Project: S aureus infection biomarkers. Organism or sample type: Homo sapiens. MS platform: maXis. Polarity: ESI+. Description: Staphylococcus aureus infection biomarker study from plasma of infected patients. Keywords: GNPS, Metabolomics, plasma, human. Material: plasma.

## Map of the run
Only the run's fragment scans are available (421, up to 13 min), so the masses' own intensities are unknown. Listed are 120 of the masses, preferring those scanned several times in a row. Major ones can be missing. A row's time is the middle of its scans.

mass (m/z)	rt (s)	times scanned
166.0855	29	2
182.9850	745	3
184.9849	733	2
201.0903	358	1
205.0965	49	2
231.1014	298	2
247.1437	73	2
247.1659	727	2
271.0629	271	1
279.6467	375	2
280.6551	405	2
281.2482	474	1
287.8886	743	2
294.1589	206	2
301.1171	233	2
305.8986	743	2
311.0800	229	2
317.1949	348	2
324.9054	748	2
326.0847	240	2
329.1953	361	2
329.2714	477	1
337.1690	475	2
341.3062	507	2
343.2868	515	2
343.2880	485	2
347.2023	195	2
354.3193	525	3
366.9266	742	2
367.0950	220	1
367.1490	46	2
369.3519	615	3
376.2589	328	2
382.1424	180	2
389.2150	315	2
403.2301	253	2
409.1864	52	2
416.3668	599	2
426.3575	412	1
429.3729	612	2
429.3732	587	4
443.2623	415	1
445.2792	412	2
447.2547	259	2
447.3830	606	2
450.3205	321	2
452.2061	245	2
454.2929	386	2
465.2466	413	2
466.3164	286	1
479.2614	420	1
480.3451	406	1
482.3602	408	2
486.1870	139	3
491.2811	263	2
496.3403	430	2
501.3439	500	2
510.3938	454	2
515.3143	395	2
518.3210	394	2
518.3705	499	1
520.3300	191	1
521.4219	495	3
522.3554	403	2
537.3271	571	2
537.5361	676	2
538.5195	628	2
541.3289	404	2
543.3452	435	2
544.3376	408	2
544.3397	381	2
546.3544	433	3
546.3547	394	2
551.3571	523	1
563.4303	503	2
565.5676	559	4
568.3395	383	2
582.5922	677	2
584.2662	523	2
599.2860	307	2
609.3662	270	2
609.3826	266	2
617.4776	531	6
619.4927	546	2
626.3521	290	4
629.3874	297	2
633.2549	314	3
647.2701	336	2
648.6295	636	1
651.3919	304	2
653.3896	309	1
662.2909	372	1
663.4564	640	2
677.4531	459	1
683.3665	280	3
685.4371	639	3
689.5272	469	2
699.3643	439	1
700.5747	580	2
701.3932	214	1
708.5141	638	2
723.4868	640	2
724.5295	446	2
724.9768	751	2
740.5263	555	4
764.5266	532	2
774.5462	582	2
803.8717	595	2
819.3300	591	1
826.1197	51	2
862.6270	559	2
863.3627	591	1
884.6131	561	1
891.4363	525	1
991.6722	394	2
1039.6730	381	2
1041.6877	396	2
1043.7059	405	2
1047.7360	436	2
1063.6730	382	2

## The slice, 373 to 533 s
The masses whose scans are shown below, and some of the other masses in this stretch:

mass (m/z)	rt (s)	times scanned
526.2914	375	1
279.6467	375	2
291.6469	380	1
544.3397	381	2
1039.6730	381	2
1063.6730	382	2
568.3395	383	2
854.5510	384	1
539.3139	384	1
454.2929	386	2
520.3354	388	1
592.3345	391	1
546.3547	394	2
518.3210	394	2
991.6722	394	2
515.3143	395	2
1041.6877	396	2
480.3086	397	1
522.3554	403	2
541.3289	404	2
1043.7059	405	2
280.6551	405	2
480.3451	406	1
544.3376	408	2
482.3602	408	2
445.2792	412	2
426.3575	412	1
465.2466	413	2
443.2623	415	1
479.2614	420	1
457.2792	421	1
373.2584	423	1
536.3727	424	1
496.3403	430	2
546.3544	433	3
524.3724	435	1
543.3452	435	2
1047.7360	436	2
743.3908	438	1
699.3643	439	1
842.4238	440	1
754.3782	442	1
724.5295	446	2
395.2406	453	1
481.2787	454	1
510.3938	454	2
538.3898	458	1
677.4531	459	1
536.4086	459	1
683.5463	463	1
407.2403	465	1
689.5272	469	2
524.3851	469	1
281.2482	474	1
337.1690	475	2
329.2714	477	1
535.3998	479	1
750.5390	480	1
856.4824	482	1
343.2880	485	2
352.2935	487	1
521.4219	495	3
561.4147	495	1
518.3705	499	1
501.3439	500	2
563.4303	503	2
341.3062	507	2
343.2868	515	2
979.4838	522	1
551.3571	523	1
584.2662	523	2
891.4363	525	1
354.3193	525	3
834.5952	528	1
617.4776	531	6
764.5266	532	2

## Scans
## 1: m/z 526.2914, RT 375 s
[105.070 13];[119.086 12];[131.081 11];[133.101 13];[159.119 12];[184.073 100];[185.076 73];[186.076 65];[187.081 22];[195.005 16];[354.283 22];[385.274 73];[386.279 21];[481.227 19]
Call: Ion formula C27H45NO7P+; adduct and structure open. Likely class: Glycerophospholipids.
Assigned peaks: 105.070: C8H9+; 119.086: C9H11+; 133.101: C10H13+; 184.073: C5H15NO4P+; 186.076: C8H12NO4+; 195.005: C5H8O6P+; 385.274: C25H37O3+

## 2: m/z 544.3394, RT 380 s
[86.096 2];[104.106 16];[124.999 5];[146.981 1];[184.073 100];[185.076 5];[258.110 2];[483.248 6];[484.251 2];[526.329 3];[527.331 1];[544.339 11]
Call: Lipid: LPC 20:4 (C28H50NO7P, [M+H]+).
Assigned peaks: 104.106: C5H14NO+; 124.999: C2H6O4P+; 184.073: C5H15NO4P+; 544.339: precursor

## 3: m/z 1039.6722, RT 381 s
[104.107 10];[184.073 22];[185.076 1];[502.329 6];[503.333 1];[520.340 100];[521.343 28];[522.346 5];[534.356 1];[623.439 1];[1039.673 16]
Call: Ion formula probably C52H101N2O14P2+. Much of the strong signal is not assigned to this ion.

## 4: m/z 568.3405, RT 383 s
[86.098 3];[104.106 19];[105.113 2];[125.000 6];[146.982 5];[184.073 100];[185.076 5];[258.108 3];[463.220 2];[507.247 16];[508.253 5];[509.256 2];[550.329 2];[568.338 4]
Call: Likely the lipid LPC 22:6 (C30H50NO7P, [M+H]+).
Assigned peaks: 104.106: C5H14NO+; 125.000: C2H6O4P+; 146.982: C4H4O4P+; 184.073: C5H15NO4P+; 568.338: precursor

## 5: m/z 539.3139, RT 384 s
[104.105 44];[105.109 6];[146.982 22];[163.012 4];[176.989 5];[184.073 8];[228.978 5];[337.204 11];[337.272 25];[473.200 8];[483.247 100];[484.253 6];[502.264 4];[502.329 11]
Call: Ion formula probably C27H48NaO9+. Another ion of the same compound would help confirm this. Much of the strong signal is not assigned to this ion.

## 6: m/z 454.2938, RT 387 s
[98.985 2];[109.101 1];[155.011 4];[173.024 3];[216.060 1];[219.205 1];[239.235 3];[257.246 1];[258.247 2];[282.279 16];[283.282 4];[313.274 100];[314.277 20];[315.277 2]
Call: Fragments are those of a lysophosphatidylethanolamine. Mass fits LPE 16:0, C21H44NO7P, as [M+H]+.
Assigned peaks: 282.279: C18H36NO+; 313.274: C19H37O3+

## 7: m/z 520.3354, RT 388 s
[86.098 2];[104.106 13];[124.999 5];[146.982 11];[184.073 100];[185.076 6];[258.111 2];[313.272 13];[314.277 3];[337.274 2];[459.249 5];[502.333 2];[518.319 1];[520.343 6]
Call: Tentatively the lipid LPC 18:2 (C26H50NO7P, [M+H]+).
Assigned peaks: 104.106: C5H14NO+; 124.999: C2H6O4P+; 146.982: C4H4O4P+; 184.073: C5H15NO4P+; 313.272: C19H37O3+; 520.343: precursor

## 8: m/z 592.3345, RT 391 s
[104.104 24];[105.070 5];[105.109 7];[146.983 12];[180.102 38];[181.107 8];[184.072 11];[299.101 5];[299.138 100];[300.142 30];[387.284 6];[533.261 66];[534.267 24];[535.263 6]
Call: Tentatively the lipid LPC 22:5 (C30H52NO7P, [M+Na]+). This scan alone may not settle the call.
Assigned peaks: 105.070: C8H9+; 180.102: C10H14NO2+; 533.261: C27H43NaO7P+ (C3H9N lost)

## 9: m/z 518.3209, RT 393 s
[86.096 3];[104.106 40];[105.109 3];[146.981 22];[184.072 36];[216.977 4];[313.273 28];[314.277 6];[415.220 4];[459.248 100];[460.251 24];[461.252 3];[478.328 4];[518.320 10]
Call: [M+Na]+ of C24H50NO7P. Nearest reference: LPC 16:0; the fit is partial. (lysophosphatidylcholine).
Assigned peaks: 86.096: C5H12N+; 104.106: C5H14NO+; 146.981: C2H5NaO4P+; 313.273: C19H37O3+; 415.220: C19H37NaO6P+; 459.248: C21H41NaO7P+ (C3H9N lost); 518.320: precursor

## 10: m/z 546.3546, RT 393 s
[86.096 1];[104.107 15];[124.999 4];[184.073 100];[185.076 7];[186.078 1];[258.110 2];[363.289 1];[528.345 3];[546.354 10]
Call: Lipid: LPC 20:3 (C28H52NO7P, [M+H]+).
Assigned peaks: 104.107: C5H14NO+; 124.999: C2H6O4P+; 184.073: C5H15NO4P+; 546.354: precursor

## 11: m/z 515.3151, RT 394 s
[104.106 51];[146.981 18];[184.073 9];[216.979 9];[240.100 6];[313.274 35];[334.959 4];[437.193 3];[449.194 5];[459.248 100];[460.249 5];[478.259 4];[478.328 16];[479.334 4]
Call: Losses from the precursor: C4H8 to 459.248. Small ions: 104.106 C5H14NO+. Commonly read as 104.106 (choline), though other structures fit.

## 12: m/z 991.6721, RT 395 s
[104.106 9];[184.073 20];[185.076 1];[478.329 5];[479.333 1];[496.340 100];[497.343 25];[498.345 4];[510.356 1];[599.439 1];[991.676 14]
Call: Comes out with scan 9, and the two masses fit one molecule, C24H50NO7P, as [M+Na]+ there and [2M+H]+ here. So this ion is probably C48H101N2O14P2+.
Assigned peaks: 104.106: C5H14NO+; 184.073: C5H15NO4P+; 991.676: precursor

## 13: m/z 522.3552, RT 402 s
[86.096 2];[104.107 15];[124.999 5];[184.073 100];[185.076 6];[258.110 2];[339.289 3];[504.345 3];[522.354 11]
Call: Level 3: LPC 18:1 | C26H52NO7P | [M+H]+.
Assigned peaks: 104.107: C5H14NO+; 124.999: C2H6O4P+; 184.073: C5H15NO4P+; 522.354: precursor

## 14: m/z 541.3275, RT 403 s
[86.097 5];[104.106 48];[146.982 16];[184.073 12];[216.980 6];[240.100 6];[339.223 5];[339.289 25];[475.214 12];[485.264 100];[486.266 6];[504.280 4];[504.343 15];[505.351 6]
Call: Losses from the precursor: C4H8 to 485.264. Small ions: 104.106 C5H14NO+, 86.097 C5H12N+. Commonly read as 104.106 (choline), though other structures fit.

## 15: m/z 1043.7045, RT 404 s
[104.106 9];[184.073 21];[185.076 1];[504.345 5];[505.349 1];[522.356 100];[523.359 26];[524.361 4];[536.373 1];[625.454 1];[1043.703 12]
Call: Appears at about the same time as scan 13, and together they fit one molecule, C26H52NO7P, as [M+H]+ there and [2M+H]+ here. The ion is then C52H105N2O14P2+.

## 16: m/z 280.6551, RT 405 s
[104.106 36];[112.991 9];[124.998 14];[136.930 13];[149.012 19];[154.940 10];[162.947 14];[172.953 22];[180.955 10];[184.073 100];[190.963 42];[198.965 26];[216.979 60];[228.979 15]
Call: Unknown.

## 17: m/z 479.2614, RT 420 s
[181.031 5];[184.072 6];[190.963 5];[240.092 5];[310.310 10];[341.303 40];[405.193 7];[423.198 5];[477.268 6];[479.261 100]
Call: Ion formula C24H40NaO8+; adduct and structure open. Another ion of the same compound would help confirm this.

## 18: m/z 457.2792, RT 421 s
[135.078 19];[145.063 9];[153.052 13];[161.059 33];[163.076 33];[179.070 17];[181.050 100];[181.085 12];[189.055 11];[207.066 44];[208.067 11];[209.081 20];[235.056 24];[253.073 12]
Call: Ion formula probably C24H41O8+.
Assigned peaks: 135.078: C9H11O+; 145.063: C10H9O+; 161.059: C10H9O2+; 163.076: C10H11O2+; 179.070: C10H11O3+; 181.050: C9H9O4+; 181.085: C10H13O3+; 189.055: C11H9O3+; 207.066: C11H11O4+; 209.081: C11H13O4+

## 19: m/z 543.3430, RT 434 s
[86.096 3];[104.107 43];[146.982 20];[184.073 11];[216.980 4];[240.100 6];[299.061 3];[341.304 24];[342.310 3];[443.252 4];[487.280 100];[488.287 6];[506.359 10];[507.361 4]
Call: Losses from the precursor: C4H8 to 487.280. Small ions: 104.107 C5H14NO+. Commonly read as 104.107 (choline), though other structures fit.

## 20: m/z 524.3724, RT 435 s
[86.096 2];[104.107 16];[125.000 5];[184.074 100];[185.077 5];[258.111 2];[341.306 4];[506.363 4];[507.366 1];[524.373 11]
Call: Fragments are those of a lysophosphatidylcholine. Mass fits LPC 18:0, C26H54NO7P, as [M+H]+.
Assigned peaks: 104.107: C5H14NO+; 125.000: C2H6O4P+; 524.373: precursor

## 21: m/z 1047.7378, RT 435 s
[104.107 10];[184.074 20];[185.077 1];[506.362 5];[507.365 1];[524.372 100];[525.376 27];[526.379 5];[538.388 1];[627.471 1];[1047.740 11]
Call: Elutes with scan 20, and together they fit one molecule, C26H54NO7P, as [M+H]+ there and [2M+H]+ here. That would make the ion C52H109N2O14P2+.

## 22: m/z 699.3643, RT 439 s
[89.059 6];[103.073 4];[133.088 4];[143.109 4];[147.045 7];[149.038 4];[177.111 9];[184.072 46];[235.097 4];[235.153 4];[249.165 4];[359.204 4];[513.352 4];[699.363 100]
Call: Small ions: 89.059 C4H9O2+.

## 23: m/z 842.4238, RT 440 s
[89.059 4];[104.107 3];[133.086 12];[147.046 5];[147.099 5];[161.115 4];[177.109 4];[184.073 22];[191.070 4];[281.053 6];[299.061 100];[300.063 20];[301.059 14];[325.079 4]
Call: Likely siloxane background ion.

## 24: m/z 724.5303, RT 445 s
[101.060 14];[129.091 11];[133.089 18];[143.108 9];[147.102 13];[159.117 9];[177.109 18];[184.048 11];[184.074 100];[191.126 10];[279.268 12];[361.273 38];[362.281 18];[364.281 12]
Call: Ion formula probably C41H75NO7P+. Likely class: Glycerophospholipids.
Assigned peaks: 101.060: C5H9O2+; 129.091: C7H13O2+; 143.108: C8H15O2+; 147.102: C7H15O3+; 159.117: C12H15+; 191.126: C9H19O4+; 279.268: C19H35O+; 361.273: C23H37O3+; 364.281: C22H38NO3+

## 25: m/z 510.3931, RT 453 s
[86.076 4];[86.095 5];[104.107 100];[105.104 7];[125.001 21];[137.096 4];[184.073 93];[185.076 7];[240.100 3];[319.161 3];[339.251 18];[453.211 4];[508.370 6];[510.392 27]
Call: Likely the lipid LPC O-18:0 (C26H56NO6P, [M+H]+).
Assigned peaks: 86.095: C5H12N+; 104.107: C5H14NO+; 184.073: C5H15NO4P+; 510.392: precursor

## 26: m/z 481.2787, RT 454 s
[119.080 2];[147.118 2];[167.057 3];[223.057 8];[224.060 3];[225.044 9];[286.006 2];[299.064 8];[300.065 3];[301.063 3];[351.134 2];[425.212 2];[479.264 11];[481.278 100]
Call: Likely siloxane background ion.

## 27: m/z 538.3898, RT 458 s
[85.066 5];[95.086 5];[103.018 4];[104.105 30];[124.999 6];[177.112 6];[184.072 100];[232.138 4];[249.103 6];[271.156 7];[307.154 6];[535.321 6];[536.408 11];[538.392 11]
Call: Likely the lipid LPC 19:0 (C27H56NO7P, [M+H]+).
Assigned peaks: 85.066: C5H9O+; 95.086: C7H11+; 124.999: C2H6O4P+; 184.072: C5H15NO4P+

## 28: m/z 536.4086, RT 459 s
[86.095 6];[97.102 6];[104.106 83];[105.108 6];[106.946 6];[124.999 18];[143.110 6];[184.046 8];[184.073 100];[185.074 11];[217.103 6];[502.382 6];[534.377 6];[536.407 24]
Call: Tentatively the lipid LPC O-20:1 (C28H58NO6P, [M+H]+).
Assigned peaks: 86.095: C5H12N+; 97.102: C7H13+; 104.106: C5H14NO+; 124.999: C2H6O4P+; 184.073: C5H15NO4P+; 536.407: precursor

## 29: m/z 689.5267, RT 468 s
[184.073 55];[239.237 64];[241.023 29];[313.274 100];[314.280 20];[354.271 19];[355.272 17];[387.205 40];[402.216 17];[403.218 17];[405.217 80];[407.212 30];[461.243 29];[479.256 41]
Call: Ion formula probably C37H74N2O7P+. This scan alone may not settle the call.
Assigned peaks: 184.073: C5H15NO4P+; 239.237: C16H31O+; 405.217: C18H34N2O6P+

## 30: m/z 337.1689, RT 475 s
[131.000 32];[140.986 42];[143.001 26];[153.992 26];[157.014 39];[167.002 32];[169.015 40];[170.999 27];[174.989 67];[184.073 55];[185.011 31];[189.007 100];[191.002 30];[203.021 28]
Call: Likely metal adduct ion. This scan alone may not settle the call.

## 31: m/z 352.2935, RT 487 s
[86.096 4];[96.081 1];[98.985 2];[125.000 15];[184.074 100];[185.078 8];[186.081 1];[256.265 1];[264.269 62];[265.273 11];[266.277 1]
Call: Ranked ion formulas (unconfirmed): C20H38N3O2+ 0.10.

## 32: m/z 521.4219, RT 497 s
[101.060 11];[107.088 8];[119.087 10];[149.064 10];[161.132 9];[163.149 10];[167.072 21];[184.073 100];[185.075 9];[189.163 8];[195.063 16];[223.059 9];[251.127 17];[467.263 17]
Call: Small ions: 163.149 C12H19+.

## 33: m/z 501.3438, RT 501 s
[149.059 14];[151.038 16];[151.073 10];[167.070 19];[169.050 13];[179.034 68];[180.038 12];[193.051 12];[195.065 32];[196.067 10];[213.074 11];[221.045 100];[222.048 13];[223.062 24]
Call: Ion formula probably C27H49O8+. Another ion of the same compound would help confirm this.
Assigned peaks: 149.059: C9H9O2+; 151.038: C8H7O3+; 167.070: C9H11O3+; 169.050: C8H9O4+; 179.034: C9H7O4+; 193.051: C10H9O4+; 195.065: C10H11O4+; 213.074: C10H13O5+; 221.045: C11H9O5+; 223.062: C11H11O5+

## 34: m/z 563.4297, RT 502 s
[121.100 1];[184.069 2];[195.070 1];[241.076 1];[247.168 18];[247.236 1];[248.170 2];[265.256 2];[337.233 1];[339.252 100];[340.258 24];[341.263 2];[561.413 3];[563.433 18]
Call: Ion formula probably C32H60NaO6+.

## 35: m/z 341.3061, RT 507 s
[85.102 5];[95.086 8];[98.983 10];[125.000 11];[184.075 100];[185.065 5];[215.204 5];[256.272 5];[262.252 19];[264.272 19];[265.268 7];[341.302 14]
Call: Small ions: 95.086 C7H11+, 85.102 C6H13+.

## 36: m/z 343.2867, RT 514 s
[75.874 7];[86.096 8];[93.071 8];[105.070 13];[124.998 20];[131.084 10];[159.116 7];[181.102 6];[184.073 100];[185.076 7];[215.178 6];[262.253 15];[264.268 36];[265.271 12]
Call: Small ions: 93.071 C7H9+, 86.096 C5H12N+.

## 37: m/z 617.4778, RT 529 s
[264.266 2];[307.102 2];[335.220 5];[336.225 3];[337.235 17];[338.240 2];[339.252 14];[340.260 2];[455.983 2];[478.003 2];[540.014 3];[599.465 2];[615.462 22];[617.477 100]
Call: Ion C36H66NaO6+, likely [M+Na]+ of C36H66O6; structure open.
Assigned peaks: 599.465: C36H64NaO5+ (H2O lost); 617.477: precursor

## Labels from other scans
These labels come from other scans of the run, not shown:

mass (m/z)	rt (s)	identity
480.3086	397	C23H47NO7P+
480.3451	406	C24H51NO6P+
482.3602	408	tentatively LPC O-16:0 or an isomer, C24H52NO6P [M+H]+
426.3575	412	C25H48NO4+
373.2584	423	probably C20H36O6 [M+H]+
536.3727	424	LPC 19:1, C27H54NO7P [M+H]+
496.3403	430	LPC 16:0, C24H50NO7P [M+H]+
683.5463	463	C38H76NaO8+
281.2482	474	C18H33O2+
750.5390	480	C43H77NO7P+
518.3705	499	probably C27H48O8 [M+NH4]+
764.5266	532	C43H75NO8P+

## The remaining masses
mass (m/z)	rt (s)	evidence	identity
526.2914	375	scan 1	C27H45NO7P+
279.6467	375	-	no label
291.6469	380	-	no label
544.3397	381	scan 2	LPC 20:4, C28H50NO7P [M+H]+
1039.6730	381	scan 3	tentatively C52H101N2O14P2+ (the spectrum may be mixed)
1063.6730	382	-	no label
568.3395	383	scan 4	likely LPC 22:6, C30H50NO7P [M+H]+
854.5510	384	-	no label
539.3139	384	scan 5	tentatively C27H48NaO9+ (the spectrum may be mixed)
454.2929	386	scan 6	LPE 16:0, C21H44NO7P [M+H]+
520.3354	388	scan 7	tentatively LPC 18:2, C26H50NO7P [M+H]+
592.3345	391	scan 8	tentatively LPC 22:5, C30H52NO7P [M+Na]+
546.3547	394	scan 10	LPC 20:3, C28H52NO7P [M+H]+
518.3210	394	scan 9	tentatively LPC 16:0 or an isomer, C24H50NO7P [M+Na]+
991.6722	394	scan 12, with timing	probably [2M+H]+ of the molecule that gives 518.3210 (tentatively LPC 16:0 or an isomer)
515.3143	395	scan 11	no label
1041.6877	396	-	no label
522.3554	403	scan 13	LPC 18:1, C26H52NO7P [M+H]+
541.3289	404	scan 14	no label
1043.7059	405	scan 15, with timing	probably [2M+H]+ of the molecule that gives 522.3554 (LPC 18:1)
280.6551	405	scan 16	no label
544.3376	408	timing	probably [M+Na]+ of the molecule that gives 522.3554 (LPC 18:1)
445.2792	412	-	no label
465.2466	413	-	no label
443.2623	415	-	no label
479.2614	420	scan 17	probably C24H40NaO8+
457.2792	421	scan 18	tentatively C24H41O8+
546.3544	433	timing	probably [M+Na]+ of the molecule that gives 524.3724 (LPC 18:0)
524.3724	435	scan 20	LPC 18:0, C26H54NO7P [M+H]+
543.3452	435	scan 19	no label
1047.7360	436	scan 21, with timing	probably [2M+H]+ of the molecule that gives 524.3724 (LPC 18:0)
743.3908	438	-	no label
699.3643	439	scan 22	no label
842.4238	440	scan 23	probably a siloxane background ion
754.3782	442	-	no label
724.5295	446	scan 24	tentatively C41H75NO7P+
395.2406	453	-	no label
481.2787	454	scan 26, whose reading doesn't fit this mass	no label
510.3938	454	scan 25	likely LPC O-18:0, C26H56NO6P [M+H]+
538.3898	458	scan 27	likely LPC 19:0, C27H56NO7P [M+H]+
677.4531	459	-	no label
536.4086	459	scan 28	tentatively LPC O-20:1, C28H58NO6P [M+H]+
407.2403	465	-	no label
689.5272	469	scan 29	tentatively C37H74N2O7P+
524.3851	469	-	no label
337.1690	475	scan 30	probably a metal adduct ion
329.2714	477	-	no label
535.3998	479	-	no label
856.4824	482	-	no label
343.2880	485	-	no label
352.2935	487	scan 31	no label
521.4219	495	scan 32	no label
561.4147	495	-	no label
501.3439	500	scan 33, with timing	probably [M+H]+ of the molecule that gives 518.3705 (C27H48O8)
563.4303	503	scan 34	tentatively C32H60NaO6+
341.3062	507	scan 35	no label
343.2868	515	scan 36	no label
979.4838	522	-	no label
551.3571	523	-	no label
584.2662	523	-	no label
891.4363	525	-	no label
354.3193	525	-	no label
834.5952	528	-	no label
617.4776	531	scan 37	probably C36H66O6 [M+Na]+

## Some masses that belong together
- At 394 s, 2 masses probably come from one molecule, tentatively LPC 16:0 or an isomer (C24H50NO7P): 518.3210 [M+Na]+ and 991.6722 [2M+H]+.
- At 403 s, 3 masses probably come from one molecule, LPC 18:1 (C26H52NO7P): 522.3554 [M+H]+, 544.3376 [M+Na]+ and 1043.7059 [2M+H]+.
- At 435 s, 3 masses probably come from one molecule, LPC 18:0 (C26H54NO7P): 524.3724 [M+H]+, 546.3544 [M+Na]+ and 1047.7360 [2M+H]+.
- At 499 s, 2 masses probably come from one molecule, C27H48O8: 518.3705 [M+NH4]+ and 501.3439 [M+H]+.